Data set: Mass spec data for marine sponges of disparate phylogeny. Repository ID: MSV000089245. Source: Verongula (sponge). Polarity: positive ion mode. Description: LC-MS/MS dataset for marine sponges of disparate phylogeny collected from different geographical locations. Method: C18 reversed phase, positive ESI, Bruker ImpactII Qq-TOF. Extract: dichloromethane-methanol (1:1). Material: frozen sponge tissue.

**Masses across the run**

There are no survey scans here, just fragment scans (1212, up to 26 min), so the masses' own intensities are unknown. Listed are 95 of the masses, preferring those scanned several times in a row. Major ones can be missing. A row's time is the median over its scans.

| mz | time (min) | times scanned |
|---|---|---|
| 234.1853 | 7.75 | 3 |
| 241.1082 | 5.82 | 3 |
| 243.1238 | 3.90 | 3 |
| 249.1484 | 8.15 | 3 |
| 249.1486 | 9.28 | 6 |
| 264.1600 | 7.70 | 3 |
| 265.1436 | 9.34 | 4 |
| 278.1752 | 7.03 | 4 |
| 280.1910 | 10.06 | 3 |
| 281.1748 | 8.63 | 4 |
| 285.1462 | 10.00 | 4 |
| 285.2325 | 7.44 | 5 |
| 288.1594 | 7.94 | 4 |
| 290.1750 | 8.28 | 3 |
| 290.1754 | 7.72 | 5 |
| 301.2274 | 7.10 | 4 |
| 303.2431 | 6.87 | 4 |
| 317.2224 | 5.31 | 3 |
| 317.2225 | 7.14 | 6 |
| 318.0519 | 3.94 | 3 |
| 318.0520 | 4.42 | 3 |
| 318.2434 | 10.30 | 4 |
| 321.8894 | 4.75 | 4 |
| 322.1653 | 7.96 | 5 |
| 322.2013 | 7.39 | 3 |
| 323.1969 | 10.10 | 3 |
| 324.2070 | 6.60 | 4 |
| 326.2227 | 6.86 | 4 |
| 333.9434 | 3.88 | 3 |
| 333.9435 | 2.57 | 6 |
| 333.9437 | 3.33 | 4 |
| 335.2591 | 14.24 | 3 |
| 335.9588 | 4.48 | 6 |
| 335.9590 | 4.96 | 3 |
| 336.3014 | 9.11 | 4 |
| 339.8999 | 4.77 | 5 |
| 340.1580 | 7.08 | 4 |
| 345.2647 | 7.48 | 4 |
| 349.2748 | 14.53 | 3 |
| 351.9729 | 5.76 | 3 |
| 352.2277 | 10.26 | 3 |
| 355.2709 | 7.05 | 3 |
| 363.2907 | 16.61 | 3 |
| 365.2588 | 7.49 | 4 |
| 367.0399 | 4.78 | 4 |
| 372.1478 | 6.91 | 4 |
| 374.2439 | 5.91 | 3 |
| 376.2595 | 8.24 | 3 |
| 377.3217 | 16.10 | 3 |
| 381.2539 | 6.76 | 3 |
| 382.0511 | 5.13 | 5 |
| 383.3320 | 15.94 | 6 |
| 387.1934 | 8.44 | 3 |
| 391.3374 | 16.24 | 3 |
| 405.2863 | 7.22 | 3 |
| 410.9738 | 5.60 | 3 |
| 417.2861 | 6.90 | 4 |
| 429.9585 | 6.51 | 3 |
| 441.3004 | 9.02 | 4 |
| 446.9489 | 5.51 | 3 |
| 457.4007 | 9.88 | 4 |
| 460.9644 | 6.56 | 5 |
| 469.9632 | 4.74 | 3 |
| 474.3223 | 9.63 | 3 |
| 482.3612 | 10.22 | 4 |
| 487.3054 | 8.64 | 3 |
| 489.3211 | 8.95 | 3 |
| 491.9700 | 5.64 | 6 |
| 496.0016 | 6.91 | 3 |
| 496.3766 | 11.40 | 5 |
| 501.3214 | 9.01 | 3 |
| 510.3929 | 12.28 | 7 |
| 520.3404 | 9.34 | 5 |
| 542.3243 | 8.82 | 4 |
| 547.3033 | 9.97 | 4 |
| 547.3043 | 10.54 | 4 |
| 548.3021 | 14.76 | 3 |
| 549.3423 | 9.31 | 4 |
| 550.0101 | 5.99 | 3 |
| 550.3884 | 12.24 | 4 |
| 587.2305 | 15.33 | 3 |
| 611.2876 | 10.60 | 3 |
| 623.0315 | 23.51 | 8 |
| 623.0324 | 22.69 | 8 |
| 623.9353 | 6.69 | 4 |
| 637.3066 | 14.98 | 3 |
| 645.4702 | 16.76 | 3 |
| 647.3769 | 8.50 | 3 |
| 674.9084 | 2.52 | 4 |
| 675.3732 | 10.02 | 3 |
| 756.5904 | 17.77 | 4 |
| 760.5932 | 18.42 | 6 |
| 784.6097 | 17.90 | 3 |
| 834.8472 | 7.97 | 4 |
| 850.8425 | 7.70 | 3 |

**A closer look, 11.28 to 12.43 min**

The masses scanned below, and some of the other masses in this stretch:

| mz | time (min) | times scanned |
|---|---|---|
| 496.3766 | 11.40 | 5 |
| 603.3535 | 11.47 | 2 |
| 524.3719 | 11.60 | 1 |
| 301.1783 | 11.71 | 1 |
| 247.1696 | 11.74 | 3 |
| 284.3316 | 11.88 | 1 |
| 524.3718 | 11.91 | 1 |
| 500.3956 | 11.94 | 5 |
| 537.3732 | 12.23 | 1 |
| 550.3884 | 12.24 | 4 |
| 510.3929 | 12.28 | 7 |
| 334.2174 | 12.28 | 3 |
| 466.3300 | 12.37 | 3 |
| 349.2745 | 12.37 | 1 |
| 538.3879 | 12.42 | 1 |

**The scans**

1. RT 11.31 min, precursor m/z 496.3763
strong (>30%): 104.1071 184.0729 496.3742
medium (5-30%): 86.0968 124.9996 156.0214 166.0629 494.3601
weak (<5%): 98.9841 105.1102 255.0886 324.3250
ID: Likely the lipid LPC O-17:0 (C25H54NO6P, [M+H]+).

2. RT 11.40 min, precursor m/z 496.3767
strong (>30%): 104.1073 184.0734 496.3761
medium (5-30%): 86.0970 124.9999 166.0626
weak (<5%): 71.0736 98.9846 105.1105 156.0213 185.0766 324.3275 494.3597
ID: Likely the lipid LPC O-17:0 (C25H54NO6P, [M+H]+).

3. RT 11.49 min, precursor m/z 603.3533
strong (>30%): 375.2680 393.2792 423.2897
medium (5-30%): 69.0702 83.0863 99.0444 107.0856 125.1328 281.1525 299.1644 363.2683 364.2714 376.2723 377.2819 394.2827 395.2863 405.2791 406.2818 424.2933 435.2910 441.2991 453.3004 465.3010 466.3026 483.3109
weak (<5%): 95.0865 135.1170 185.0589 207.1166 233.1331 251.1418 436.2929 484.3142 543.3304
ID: Ion C34H51O9+, likely [M+H]+ of C34H50O9; structure open. Class: Steroids and steroid derivatives.

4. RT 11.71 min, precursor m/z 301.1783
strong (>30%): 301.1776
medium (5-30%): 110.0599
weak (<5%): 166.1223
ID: Best ion formula, uncertain: C17H26NaO3+. This ion alone may not settle the call.

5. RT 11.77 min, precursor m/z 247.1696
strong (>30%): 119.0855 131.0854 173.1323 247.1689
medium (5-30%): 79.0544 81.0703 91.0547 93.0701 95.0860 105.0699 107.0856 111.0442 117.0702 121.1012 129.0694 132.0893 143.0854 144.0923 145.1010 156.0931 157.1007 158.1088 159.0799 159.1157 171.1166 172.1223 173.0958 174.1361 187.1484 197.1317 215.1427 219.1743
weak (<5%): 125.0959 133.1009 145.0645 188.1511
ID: Peaks explained: 173.1323 C13H17+, 171.1166 C13H15+, 145.1010 C11H13+, 131.0854 C10H11+, 119.0855 C9H11+, 107.0856 C8H11+. The ion is C16H23O2+.

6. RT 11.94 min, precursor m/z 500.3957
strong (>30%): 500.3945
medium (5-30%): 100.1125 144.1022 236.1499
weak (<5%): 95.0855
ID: Fragments: 236.1499 C10H22NO5+, 144.1022 C7H14NO2+. The ion is C28H54NO6+. Class: Glycerolipids.

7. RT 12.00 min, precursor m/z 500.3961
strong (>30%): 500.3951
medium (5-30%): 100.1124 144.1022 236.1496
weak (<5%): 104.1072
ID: Fragment formulas: 236.1496 C10H22NO5+, 144.1022 C7H14NO2+, 100.1124 C6H14N+. The ion is C28H54NO6+. Class: Glycerolipids.

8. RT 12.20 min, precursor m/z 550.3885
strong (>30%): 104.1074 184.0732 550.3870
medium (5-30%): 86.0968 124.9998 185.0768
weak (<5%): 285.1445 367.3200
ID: Peaks explained: 367.3200 C23H43O3+, 184.0732 C5H15NO4P+, 124.9998 C2H6O4P+, 104.1074 C5H14NO+, 86.0968 C5H12N+. [M+H]+ of LPC 20:1, C28H56NO7P (rule-based lipid annotation).

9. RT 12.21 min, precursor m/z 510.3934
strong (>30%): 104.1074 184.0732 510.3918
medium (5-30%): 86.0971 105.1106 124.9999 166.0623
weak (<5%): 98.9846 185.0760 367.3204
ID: Fragment formulas: 184.0732 C5H15NO4P+, 124.9999 C2H6O4P+, 104.1074 C5H14NO+. Lipid LPC O-18:0 (C26H56NO6P, [M+H]+), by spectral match. The spectrum gives chain length, not branching or attachment site. Compound class: ether lysophosphatidylcholine.

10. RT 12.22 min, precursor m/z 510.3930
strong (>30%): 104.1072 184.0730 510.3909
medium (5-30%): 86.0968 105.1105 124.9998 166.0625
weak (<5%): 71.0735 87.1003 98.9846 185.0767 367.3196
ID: Peaks explained: 184.0730 C5H15NO4P+, 124.9998 C2H6O4P+, 104.1072 C5H14NO+, 86.0968 C5H12N+. [M+H]+ of LPC O-18:0, C26H56NO6P; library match, given at the level the spectrum supports. Belongs to ether lysophosphatidylcholine.

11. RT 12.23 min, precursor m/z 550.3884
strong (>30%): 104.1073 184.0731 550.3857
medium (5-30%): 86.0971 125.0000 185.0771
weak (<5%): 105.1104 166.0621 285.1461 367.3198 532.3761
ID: Fragments: 184.0731 C5H15NO4P+, 125.0000 C2H6O4P+, 104.1073 C5H14NO+, 86.0971 C5H12N+. Fragments are those of a lysophosphatidylcholine. Mass fits LPC 20:1, C28H56NO7P, as [M+H]+. Double-bond position and branching are not determined.

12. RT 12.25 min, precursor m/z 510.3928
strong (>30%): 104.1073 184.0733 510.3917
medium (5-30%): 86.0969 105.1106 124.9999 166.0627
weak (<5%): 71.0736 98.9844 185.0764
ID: Assigned ions: 184.0733 C5H15NO4P+, 166.0627 C5H13NO3P+, 124.9999 C2H6O4P+, 104.1073 C5H14NO+, 98.9844 H4O4P+, 86.0969 C5H12N+. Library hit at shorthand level: LPC O-18:0 | C26H56NO6P | [M+H]+. Branching and the place of the chain on the backbone are not determined. (ether lysophosphatidylcholine)

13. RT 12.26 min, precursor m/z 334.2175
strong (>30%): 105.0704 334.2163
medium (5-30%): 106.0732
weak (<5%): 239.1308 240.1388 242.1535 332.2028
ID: Assigned ions: 242.1535 C16H20NO+, 105.0704 C8H9+. Best ion formula, uncertain: C23H28NO+.

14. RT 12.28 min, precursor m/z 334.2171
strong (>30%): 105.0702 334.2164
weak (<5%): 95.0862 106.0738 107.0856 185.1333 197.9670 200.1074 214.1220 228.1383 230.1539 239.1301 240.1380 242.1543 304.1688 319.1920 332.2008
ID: Peaks explained: 242.1543 C16H20NO+, 105.0702 C8H9+. The ion is C23H28NO+.

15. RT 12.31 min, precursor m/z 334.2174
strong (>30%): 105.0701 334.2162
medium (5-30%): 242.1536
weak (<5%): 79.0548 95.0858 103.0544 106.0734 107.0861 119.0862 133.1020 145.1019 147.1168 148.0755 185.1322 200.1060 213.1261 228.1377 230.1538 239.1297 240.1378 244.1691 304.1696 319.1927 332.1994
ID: Assigned ions: 242.1536 C16H20NO+, 230.1538 C15H20NO+, 105.0701 C8H9+. [M+H]+ of C23H27NO; best candidate, uncertain: C=C1CCCC2(C)C=C3C(=C(C)C(=O)N3CCc3ccccc3)CC12.
Candidates for C23H27NO [M+H]+, with the chance of each: 61% C=C1CCCC2(C)C=C3C(=C(C)C(=O)N3CCc3ccccc3)CC12 | 39% none of these

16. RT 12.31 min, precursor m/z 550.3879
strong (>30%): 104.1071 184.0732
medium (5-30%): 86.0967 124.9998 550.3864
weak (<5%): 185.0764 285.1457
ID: Peaks explained: 184.0732 C5H15NO4P+, 124.9998 C2H6O4P+, 104.1071 C5H14NO+, 86.0967 C5H12N+. Fragments are those of a lysophosphatidylcholine. Mass fits LPC 20:1, C28H56NO7P, as [M+H]+. The chain is known only by its carbons and double bonds.

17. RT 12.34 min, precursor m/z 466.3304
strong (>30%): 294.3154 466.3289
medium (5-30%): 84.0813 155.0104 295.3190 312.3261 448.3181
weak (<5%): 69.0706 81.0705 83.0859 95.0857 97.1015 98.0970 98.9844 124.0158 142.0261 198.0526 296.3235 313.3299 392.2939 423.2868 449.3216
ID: Ion C23H49NO6P+, likely [M+H]+ of C23H48NO6P; structure open. Class: Glycerophospholipids.
Candidates for C23H48NO6P [M+H]+, with the chance of each: 9% CCCCCCCCC=CCCCCCCCCNCCOP(=O)(O)OCC(O)CO (in silico) | 91% none of these

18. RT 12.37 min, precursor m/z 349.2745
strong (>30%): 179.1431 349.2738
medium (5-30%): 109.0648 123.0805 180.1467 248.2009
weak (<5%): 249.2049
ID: Fragment formulas: 179.1431 C12H19O+, 123.0805 C8H11O+, 109.0648 C7H9O+. Tentatively 12,15-Epoxy-13,14-dimethyleicosa-10,12,14-trienoic acid, CCCCCc1oc(C=CCCCCCCCCC(=O)O)c(C)c1C or a related isomer (C22H36O3, [M+H]+).
Candidates for C22H36O3 [M+H]+, with the chance of each: 31% 12,15-Epoxy-13,14-dimethyleicosa-10,12,14-trienoic acid, CCCCCc1oc(C=CCCCCCCCCC(=O)O)c(C)c1C | 4% 10-(4-octylfuran-3-yl)dec-8-enoic acid, CCCCCCCCc1cocc1CC=CCCCCCCC(=O)O | 65% none of these

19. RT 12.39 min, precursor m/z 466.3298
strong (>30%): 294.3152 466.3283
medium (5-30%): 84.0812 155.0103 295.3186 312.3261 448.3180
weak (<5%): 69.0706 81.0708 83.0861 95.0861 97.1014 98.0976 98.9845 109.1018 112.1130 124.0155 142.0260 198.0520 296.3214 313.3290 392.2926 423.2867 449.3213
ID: Fragments: 448.3180 C23H47NO5P+, 312.3261 C20H42NO+, 294.3152 C20H40N+, 155.0103 C3H8O5P+. Ion C23H49NO6P+, likely [M+H]+ of C23H48NO6P; structure open. Class: Glycerophospholipids.
Candidates for C23H48NO6P [M+H]+, with the chance of each: 9% CCCCCCCCC=CCCCCCCCCNCCOP(=O)(O)OCC(O)CO (in silico) | 91% none of these

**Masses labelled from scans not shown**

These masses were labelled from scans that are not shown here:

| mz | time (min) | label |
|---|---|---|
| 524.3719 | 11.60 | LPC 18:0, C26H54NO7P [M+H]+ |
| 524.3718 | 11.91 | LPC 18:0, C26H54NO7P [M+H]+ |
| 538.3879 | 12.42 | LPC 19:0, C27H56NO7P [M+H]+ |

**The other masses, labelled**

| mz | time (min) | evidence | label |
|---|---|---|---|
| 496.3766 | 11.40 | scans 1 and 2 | likely LPC O-17:0, C25H54NO6P [M+H]+ |
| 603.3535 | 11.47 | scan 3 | probably C34H50O9 [M+H]+ |
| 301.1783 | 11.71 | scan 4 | tentatively C17H26NaO3+ |
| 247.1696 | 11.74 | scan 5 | C16H23O2+ |
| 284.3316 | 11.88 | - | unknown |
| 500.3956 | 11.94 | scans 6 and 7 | C28H54NO6+ |
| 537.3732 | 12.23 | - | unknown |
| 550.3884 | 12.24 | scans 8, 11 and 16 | LPC 20:1, C28H56NO7P [M+H]+ |
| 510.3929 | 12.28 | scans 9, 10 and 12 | putatively LPC O-18:0, C26H56NO6P [M+H]+ |
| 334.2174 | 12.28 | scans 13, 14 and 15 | tentatively C=C1CCCC2(C)C=C3C(=C(C)C(=O)N3CCc3ccccc3)CC12, C23H27NO [M+H]+ |
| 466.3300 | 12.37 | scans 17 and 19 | probably C23H48NO6P [M+H]+ |
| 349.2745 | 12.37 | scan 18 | tentatively 12,15-Epoxy-13,14-dimethyleicosa-10,12,14-trienoic acid or an isomer, C22H36O3 [M+H]+ |